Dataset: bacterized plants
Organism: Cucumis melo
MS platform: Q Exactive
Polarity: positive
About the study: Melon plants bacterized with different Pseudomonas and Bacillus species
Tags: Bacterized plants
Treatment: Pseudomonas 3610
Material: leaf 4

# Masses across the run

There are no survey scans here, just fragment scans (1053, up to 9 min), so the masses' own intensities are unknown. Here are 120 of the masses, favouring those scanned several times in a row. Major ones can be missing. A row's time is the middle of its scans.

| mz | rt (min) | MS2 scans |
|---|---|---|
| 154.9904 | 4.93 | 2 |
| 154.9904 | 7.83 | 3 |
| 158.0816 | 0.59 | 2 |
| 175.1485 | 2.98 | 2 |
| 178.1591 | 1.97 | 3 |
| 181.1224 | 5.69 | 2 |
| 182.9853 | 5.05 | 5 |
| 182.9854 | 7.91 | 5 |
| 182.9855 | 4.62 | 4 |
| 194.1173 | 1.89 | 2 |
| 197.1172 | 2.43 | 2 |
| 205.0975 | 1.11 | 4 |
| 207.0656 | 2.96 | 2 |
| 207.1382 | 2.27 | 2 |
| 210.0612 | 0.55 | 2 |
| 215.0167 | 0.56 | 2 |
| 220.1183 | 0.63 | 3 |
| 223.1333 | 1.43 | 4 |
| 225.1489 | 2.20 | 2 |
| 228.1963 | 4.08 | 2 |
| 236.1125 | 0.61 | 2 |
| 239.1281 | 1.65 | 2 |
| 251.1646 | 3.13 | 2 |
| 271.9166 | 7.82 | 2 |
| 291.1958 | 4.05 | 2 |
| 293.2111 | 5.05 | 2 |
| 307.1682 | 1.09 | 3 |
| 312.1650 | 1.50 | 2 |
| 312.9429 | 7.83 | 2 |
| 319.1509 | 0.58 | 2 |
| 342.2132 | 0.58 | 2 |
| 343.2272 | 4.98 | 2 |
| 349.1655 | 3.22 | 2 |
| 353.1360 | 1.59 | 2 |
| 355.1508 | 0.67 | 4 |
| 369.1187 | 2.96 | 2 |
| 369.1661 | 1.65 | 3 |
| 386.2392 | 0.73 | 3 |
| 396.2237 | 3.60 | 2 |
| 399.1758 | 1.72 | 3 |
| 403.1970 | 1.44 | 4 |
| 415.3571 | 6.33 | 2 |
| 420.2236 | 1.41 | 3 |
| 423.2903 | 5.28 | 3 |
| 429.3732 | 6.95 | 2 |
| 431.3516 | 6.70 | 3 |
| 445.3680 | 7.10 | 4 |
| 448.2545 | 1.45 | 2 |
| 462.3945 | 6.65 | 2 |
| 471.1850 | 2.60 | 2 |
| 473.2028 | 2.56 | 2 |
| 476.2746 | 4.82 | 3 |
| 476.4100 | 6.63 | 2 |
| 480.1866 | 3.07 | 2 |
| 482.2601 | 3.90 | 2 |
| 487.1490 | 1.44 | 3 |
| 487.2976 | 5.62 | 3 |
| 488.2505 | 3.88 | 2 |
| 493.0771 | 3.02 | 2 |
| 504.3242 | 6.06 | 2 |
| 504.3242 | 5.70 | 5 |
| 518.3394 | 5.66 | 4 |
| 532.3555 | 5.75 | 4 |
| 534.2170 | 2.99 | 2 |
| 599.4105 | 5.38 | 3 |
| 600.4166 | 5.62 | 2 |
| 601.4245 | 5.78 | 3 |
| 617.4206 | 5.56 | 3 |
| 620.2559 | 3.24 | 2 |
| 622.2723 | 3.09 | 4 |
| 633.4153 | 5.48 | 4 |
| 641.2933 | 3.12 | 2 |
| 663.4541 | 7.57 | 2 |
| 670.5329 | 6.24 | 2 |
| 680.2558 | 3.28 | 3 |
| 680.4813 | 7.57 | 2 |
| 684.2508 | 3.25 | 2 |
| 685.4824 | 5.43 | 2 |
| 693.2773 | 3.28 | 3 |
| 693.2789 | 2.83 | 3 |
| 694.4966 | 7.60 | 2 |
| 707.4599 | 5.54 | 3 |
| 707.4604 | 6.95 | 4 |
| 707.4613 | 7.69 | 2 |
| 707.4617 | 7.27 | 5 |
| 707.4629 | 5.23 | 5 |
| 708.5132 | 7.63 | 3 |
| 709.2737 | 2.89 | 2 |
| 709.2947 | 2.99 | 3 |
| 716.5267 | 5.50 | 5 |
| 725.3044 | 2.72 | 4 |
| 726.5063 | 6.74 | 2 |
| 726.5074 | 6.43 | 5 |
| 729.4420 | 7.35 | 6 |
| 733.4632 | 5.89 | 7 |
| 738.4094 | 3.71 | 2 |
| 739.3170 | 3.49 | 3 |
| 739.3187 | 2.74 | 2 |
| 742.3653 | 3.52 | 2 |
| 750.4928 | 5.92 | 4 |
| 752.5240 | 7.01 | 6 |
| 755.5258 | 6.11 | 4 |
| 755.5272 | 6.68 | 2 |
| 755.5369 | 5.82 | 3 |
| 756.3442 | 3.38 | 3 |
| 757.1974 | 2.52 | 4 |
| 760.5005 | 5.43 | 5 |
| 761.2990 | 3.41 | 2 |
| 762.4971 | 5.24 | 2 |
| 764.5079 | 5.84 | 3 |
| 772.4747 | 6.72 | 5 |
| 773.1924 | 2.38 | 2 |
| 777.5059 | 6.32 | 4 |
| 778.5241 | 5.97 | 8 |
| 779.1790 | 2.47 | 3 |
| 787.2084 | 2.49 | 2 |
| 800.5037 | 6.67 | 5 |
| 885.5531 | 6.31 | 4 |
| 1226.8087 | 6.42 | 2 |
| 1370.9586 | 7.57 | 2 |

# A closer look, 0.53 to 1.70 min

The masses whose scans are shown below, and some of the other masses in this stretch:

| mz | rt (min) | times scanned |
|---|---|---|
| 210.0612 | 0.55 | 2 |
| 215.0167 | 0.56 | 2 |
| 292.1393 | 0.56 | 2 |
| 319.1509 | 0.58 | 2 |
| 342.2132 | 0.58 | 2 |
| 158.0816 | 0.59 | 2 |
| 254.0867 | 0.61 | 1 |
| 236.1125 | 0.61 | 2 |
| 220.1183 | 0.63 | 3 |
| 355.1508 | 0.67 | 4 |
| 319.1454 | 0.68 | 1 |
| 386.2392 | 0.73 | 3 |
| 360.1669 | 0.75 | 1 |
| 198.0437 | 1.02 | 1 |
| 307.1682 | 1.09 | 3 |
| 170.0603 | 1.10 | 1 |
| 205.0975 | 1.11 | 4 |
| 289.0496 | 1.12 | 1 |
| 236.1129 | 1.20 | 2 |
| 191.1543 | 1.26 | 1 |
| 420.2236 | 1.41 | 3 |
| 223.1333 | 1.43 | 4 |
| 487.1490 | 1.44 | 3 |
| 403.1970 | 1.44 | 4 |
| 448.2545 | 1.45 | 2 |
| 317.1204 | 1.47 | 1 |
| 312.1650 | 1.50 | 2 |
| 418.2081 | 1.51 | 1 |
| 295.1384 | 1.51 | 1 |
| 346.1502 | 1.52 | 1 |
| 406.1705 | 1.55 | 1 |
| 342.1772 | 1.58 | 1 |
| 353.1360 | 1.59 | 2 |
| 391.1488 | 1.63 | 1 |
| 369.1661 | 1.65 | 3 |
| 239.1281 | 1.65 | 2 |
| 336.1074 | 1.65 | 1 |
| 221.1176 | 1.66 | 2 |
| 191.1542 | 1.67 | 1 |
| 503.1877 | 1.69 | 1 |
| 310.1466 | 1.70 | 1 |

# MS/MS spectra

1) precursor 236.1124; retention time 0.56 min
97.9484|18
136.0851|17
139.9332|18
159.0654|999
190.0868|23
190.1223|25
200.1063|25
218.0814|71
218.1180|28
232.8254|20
[M+NH4]+ of C9H14O6, probably triacetin, CC(=O)OCC(COC(C)=O)OC(C)=O.
Chance of each structure for C9H14O6 [M+NH4]+:
- triacetin, CC(=O)OCC(COC(C)=O)OC(C)=O: 0.81
- 1,1-diacetyloxypropan-2-yl acetate, CC(=O)OC(C)C(OC(C)=O)OC(C)=O: 0.04
- other: 0.15
Peak formulas, by exact mass:
- 159.0654: C7H11O4+ loss of C2H7NO2

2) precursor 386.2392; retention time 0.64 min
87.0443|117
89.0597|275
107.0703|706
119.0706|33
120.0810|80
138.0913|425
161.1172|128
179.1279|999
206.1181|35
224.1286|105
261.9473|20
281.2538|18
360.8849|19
Tentative formulas, best first: C16H36NO9+, score 0.74. Top candidate: [M+NH4]+ of C16H32O9. If C16H36NO9+: fragments: 179.1279 C8H19O4+, 161.1172 C8H17O3+, 107.0703 C4H11O3+, 89.0597 C4H9O2+, 87.0443 C4H7O2+.

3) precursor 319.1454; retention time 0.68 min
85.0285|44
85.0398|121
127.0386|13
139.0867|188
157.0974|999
Fragments with one fitting formula: 157.0974 C7H13N2O2+, 139.0867 C7H11N2O+, 85.0398 C3H5N2O+. Tentative formulas, best first: C20H19N2O2+, score 0.16.

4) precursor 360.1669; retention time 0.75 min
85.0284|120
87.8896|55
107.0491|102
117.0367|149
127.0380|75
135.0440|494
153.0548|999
Fragments with one fitting formula: 153.0548 C8H9O3+, 107.0491 C7H7O+, 85.0284 C4H5O2+. Tentative formulas, best first: C17H30NO3S2+, score 0.18; C16H26NO8+, score 0.16.

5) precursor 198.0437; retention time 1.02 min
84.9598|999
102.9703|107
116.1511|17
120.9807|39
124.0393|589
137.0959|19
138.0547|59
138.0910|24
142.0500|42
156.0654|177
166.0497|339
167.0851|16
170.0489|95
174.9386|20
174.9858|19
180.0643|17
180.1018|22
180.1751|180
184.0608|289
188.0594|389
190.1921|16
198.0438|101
Likely calcium adduct ion: CaC7H12NO3+.

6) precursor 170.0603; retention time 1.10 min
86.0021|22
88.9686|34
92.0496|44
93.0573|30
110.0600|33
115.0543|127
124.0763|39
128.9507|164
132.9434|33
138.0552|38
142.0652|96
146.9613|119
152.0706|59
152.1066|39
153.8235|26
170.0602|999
The ion is C11H8NO+.

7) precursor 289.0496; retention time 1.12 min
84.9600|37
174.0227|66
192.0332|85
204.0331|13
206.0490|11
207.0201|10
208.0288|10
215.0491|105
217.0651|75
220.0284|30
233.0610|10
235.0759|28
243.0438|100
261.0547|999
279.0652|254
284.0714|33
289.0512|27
Losses from the precursor: CO to 261.0547, CH2O2 to 243.0438, C2H2O3 to 215.0491. Tentative formulas, best first: C10H13N2O6S+, score 0.89. Top candidate: [M+H]+ of C10H12N2O6S. If C10H13N2O6S+: fragment formulas: 261.0547 C9H13N2O5S+, 243.0438 C9H11N2O4S+, 217.0651 C8H13N2O3S+, 215.0491 C8H11N2O3S+, 192.0332 C6H10NO4S+, 174.0227 C6H8NO3S+.

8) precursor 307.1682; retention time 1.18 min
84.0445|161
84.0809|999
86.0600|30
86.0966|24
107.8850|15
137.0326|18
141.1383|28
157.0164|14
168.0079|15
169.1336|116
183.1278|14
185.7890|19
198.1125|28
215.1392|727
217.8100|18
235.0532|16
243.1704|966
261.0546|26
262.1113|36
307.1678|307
Fragments with one fitting formula: 169.1336 C9H17N2O+, 84.0809 C5H10N+, 84.0445 C4H6NO+. Often a marker: 84.0809 (lysine or pipecolate immonium), 84.0445 (glutamate or glutamine fragment); isomers are possible. Tentative formulas, best first: C13H27N2O4S+, score 0.36.

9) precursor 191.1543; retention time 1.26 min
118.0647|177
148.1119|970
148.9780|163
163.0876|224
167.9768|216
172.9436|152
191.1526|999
Ion C12H19N2+, likely [M+H]+ of C12H18N2; structure open.
Chance of each structure for C12H18N2 [M+H]+:
- 1-(2,3-dimethylphenyl)piperazine, Cc1cccc(N2CCNCC2)c1C: 0.05
- 1-(2,6-dimethylphenyl)piperazine, Cc1cccc(C)c1N1CCNCC1: 0.04
- 1-(2,4-dimethylphenyl)piperazine, Cc1ccc(N2CCNCC2)c(C)c1: 0.03
- other: 0.88
Peak formulas, by exact mass:
- 118.0647: C8H8N+ loss of C4H11N
- 148.1119: C10H14N+ loss of C2H5N
- 191.1526: C12H19N2+ (precursor)

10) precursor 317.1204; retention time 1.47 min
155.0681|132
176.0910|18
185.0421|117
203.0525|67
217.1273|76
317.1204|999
Ion C12H22NaO8+, likely [M+Na]+ of C12H22O8; structure open.
Peak formulas, by exact mass:
- 155.0681: C6H12NaO3+
- 185.0421: C6H10NaO5+
- 203.0525: C6H12NaO6+
- 317.1204: C12H22NaO8+ (precursor)

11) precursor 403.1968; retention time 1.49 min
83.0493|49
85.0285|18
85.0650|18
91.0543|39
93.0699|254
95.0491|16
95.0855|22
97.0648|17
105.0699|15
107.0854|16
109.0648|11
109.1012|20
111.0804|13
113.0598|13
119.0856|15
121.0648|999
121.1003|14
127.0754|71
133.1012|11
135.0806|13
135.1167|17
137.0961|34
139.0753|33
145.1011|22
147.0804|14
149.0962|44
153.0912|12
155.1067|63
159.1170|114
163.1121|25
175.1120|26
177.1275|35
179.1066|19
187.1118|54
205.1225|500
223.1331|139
Ion C19H31O9+, likely [M+H]+ of C19H30O9; structure open.
Peak formulas, by exact mass:
- 83.0493: C5H7O+
- 93.0699: C7H9+
- 121.0648: C8H9O+
- 127.0754: C7H11O2+
- 149.0962: C10H13O+
- 155.1067: C9H15O2+
- 159.1170: C12H15+
- 187.1118: C13H15O+
- 205.1225: C13H17O2+
- 223.1331: C13H19O3+

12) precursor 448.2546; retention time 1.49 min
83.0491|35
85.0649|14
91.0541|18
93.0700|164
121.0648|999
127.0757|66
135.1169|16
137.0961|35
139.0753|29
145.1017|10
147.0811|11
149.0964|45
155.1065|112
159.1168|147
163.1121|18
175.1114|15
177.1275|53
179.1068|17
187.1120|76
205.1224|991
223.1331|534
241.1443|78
Ion formula probably C21H38NO9+.
Peak formulas, by exact mass:
- 93.0700: C7H9+
- 121.0648: C8H9O+
- 127.0757: C7H11O2+
- 149.0964: C10H13O+
- 155.1065: C9H15O2+
- 159.1168: C12H15+
- 177.1275: C12H17O+
- 187.1120: C13H15O+
- 205.1224: C13H17O2+
- 223.1331: C13H19O3+
- 241.1443: C13H21O4+

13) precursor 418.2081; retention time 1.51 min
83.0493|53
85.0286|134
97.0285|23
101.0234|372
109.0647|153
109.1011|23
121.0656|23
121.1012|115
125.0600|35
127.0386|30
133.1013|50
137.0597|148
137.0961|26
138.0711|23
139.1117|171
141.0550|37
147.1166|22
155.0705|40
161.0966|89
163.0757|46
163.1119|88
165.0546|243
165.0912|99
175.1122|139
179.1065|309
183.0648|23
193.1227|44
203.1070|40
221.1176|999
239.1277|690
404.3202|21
Ion formula probably C19H32NO9+.
Peak formulas, by exact mass:
- 83.0493: C5H7O+
- 85.0286: C4H5O2+
- 101.0234: C4H5O3+
- 109.0647: C7H9O+
- 121.1012: C9H13+
- 133.1013: C10H13+
- 137.0597: C8H9O2+
- 139.1117: C9H15O+
- 155.0705: C8H11O3+
- 161.0966: C11H13O+
- 163.0757: C10H11O2+
- 163.1119: C11H15O+
- 165.0546: C9H9O3+
- 165.0912: C10H13O2+
- 175.1122: C12H15O+
- 179.1065: C11H15O2+
- 193.1227: C12H17O2+
- 203.1070: C13H15O2+
- 221.1176: C13H17O3+
- 239.1277: C13H19O4+

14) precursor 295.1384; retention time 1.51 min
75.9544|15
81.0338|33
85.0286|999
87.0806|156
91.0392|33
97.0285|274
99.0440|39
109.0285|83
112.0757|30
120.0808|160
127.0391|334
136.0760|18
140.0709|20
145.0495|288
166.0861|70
Appears at about the same time as scan 10, and the two masses fit one molecule, C12H22O8, as [M+Na]+ there and [M+H]+ here. Without that clue: Fragments with one fitting formula: 120.0808 C8H10N+, 109.0285 C6H5O2+, 87.0806 C5H11O+, 85.0286 C4H5O2+. Often a marker: 120.0808 (phenylalanine immonium); isomers are possible.

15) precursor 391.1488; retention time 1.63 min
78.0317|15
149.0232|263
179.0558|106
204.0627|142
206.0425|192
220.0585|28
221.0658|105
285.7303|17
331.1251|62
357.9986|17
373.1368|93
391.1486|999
Not annotated.

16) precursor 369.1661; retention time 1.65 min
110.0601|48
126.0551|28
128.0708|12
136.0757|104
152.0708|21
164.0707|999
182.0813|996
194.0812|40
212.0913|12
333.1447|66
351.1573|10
Ion formula probably C17H25N2O7+. This ion alone may not settle the call.
Peak formulas, by exact mass:
- 110.0601: C6H8NO+
- 136.0757: C8H10NO+
- 164.0707: C9H10NO2+
- 182.0813: C9H12NO3+
- 333.1447: C17H21N2O5+ loss of 2 H2O

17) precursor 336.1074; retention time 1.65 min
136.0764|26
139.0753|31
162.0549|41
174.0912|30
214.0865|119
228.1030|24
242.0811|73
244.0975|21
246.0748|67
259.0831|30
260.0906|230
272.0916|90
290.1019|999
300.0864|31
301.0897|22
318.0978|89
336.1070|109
Ion C16H18NO7+, likely [M+H]+ of C16H17NO7; structure open.
Chance of each structure for C16H17NO7 [M+H]+:
- Salfredin A7, CC(C(=O)O)C1Cc2c(cc3c(c2O)CN(C(C)C(=O)O)C3=O)O1: 0.13
- CCN1C(=O)c2c(cc3c(c2O)OCO3)C2=CC(O)C(O)C(O)C21: 0.03
- other: 0.84
Peak formulas, by exact mass:
- 162.0549: C9H8NO2+
- 214.0865: C13H12NO2+
- 242.0811: C14H12NO3+ loss of C2H6O4
- 272.0916: C15H14NO4+ loss of CH2O2 + H2O
- 290.1019: C15H16NO5+ loss of CH2O2
- 318.0978: C16H16NO6+ loss of H2O
- 336.1070: C16H18NO7+ (precursor)

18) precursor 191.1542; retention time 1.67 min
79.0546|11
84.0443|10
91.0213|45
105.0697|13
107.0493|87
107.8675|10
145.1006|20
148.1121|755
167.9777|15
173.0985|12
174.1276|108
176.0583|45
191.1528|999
Losses from the precursor: NH3 to 174.1276. Tentative formulas, best first: C12H19N2+, score 0.93. Top candidate: [M+H]+ of C12H18N2. If C12H19N2+: peaks explained: 174.1276 C12H16N+, 148.1121 C10H14N+.

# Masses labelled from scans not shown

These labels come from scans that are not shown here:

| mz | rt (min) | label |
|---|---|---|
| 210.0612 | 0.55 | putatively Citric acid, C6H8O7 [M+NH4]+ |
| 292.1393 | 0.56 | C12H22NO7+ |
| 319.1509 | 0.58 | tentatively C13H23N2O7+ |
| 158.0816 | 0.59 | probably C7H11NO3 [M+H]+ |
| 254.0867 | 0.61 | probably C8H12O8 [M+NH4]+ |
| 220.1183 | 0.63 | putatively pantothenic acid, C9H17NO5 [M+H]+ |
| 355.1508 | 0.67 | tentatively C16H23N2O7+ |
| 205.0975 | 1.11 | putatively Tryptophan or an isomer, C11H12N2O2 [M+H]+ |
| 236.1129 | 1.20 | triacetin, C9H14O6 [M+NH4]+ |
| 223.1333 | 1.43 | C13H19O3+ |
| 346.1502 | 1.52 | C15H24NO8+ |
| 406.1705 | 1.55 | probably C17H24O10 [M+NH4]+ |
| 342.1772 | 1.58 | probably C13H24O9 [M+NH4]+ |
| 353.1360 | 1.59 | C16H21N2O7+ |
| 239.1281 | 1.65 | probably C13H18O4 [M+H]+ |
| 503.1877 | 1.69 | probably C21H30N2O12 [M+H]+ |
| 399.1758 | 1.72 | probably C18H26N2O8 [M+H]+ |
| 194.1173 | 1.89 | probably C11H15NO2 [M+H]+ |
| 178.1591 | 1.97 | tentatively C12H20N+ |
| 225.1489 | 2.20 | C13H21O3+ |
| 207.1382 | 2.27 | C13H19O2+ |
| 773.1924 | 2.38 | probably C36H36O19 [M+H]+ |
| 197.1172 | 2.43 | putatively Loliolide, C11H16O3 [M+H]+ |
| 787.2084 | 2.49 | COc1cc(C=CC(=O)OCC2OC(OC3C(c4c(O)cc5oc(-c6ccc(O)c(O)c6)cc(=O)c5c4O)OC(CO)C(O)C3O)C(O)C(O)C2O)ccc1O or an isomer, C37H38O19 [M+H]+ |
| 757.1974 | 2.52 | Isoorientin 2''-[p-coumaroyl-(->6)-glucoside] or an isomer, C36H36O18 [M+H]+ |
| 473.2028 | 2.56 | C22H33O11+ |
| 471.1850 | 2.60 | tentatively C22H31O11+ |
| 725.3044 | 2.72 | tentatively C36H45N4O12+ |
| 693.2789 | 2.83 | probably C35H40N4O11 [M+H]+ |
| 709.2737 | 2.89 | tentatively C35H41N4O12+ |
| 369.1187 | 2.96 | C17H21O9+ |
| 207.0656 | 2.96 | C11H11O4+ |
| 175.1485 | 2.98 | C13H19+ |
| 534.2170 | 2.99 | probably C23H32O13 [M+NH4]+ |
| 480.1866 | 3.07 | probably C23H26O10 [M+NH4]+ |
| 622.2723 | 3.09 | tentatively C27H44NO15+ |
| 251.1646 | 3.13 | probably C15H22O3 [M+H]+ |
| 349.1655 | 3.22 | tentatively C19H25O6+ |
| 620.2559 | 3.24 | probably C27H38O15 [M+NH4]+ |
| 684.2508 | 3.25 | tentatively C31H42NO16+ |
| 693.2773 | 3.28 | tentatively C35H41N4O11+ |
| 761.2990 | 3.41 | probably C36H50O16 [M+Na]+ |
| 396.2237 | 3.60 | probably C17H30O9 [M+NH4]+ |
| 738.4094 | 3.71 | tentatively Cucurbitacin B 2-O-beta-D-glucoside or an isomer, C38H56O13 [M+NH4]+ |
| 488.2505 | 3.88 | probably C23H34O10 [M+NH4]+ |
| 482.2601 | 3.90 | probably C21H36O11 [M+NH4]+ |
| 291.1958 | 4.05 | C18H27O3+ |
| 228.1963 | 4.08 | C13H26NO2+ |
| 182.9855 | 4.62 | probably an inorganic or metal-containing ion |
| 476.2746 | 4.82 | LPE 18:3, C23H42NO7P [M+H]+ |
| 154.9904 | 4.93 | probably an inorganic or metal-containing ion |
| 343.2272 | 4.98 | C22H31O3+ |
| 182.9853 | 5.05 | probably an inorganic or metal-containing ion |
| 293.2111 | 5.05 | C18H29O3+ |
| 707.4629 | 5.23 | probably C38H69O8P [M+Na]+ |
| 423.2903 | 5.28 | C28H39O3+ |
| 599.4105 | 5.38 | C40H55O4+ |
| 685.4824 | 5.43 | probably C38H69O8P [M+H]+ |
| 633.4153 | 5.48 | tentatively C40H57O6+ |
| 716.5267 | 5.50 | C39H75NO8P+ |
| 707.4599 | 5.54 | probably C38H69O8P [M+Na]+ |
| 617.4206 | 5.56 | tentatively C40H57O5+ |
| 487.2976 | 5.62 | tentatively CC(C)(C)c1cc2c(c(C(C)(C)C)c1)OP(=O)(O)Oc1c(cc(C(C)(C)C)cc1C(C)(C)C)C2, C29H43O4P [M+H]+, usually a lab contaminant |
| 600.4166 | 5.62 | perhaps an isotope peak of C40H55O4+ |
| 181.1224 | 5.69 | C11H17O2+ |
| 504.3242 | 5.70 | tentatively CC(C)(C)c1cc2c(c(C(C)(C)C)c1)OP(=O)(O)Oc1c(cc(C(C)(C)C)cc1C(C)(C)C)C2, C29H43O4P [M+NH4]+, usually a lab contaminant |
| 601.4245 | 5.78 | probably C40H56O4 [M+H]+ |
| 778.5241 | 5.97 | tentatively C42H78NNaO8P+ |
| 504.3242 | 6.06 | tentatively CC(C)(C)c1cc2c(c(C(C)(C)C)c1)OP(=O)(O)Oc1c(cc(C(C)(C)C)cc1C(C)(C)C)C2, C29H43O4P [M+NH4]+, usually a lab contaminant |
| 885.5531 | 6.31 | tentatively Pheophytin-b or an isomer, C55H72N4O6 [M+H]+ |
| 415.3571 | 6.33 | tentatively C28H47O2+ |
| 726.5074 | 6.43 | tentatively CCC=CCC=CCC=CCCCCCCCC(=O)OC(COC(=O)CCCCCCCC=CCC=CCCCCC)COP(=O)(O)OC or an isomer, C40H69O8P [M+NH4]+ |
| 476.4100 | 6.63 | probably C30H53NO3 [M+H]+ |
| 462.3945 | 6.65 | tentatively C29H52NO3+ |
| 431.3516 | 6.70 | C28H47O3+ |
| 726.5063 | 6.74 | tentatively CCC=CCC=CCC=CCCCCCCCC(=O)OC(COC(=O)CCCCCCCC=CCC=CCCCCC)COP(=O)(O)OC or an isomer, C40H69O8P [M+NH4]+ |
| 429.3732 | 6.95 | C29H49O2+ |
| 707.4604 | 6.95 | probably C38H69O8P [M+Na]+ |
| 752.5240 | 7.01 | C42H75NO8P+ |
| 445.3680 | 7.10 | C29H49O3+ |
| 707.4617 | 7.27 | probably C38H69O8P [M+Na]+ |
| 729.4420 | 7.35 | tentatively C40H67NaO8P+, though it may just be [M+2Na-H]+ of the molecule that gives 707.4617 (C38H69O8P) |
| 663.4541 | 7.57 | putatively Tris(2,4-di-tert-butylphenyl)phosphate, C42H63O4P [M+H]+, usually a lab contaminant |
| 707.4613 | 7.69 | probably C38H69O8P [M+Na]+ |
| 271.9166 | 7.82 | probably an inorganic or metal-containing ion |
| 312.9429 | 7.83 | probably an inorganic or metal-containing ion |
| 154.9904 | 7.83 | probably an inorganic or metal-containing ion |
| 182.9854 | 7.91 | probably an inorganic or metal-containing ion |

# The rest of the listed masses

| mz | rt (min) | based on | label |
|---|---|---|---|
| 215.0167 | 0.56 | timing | probably [M+Na]+ of the molecule that gives 210.0612 (putatively Citric acid) |
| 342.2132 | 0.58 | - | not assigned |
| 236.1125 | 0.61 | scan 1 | likely triacetin, C9H14O6 [M+NH4]+ |
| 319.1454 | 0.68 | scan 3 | not assigned |
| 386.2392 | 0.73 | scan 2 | not assigned |
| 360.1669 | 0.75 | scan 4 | not assigned |
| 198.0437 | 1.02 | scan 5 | probably a calcium adduct ion |
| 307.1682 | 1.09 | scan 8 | not assigned |
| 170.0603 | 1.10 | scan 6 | probably C11H8NO+ |
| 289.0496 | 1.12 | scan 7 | not assigned |
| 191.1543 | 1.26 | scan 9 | probably C12H18N2 [M+H]+ |
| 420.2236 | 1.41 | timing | probably [M+NH4]+ of the molecule that gives 403.1970 (C19H30O9) |
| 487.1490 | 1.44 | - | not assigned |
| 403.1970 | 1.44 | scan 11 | probably C19H30O9 [M+H]+ |
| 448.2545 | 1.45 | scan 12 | tentatively C21H38NO9+ |
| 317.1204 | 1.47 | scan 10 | probably C12H22O8 [M+Na]+ |
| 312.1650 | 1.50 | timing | probably [M+NH4]+ of the molecule that gives 317.1204 (C12H22O8) |
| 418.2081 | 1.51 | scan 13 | tentatively C19H32NO9+ |
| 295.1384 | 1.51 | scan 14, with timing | probably [M+H]+ of the molecule that gives 317.1204 (C12H22O8) |
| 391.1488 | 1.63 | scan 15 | not assigned |
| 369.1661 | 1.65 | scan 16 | tentatively C17H25N2O7+ |
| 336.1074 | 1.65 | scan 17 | probably C16H17NO7 [M+H]+ |
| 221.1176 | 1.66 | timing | probably [M+H-H2O]+ of the molecule that gives 239.1281 (C13H18O4) |
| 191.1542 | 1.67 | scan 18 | not assigned |
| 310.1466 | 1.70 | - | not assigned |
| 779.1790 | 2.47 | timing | probably [M+Na]+ of the molecule that gives 757.1974 (C36H36O18) |
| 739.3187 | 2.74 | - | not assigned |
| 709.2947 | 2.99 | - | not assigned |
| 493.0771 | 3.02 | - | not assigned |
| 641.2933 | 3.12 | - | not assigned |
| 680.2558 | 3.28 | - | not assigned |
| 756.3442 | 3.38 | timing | probably [M+NH4]+ of the molecule that gives 761.2990 (C36H50O16) |
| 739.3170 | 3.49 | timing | probably [M+H]+ of the molecule that gives 761.2990 (C36H50O16) |
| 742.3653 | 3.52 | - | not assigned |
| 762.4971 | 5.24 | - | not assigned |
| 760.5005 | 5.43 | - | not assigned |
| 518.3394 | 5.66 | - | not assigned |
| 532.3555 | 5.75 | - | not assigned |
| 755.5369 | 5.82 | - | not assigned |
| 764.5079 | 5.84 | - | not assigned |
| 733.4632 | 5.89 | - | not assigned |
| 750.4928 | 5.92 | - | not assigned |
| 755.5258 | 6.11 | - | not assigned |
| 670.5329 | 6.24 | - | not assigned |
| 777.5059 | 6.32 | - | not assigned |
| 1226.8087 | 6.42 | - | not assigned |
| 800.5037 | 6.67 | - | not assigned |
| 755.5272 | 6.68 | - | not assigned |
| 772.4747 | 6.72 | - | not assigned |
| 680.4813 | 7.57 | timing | probably [M+NH4]+ of the molecule that gives 663.4541 (putatively Tris(2,4-di-tert-butylphenyl)phosphate), usually a lab contaminant |
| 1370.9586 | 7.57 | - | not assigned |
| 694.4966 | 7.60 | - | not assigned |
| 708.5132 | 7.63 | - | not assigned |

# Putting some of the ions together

- At 0.55 min, 2 masses probably come from one molecule, putatively Citric acid (C6H8O7): 210.0612 [M+NH4]+ and 215.0167 [M+Na]+.
- At 1.44 min, 2 masses probably come from one molecule, C19H30O9: 403.1970 [M+H]+ and 420.2236 [M+NH4]+.
- At 1.47 min, 3 masses probably come from one molecule, C12H22O8: 317.1204 [M+Na]+, 295.1384 [M+H]+ and 312.1650 [M+NH4]+.
- At 1.65 min, 2 masses probably come from one molecule, C13H18O4: 239.1281 [M+H]+ and 221.1176 [M+H-H2O]+.
- At 2.52 min, 2 masses probably come from one molecule, Isoorientin 2''-[p-coumaroyl-(->6)-glucoside] or an isomer (C36H36O18): 757.1974 [M+H]+ and 779.1790 [M+Na]+.
- At 3.41 min, 3 masses probably come from one molecule, C36H50O16: 761.2990 [M+Na]+, 739.3170 [M+H]+ and 756.3442 [M+NH4]+.
- At 7.57 min, 2 masses probably come from one molecule, putatively Tris(2,4-di-tert-butylphenyl)phosphate (C42H63O4P), usually a lab contaminant: 663.4541 [M+H]+ and 680.4813 [M+NH4]+.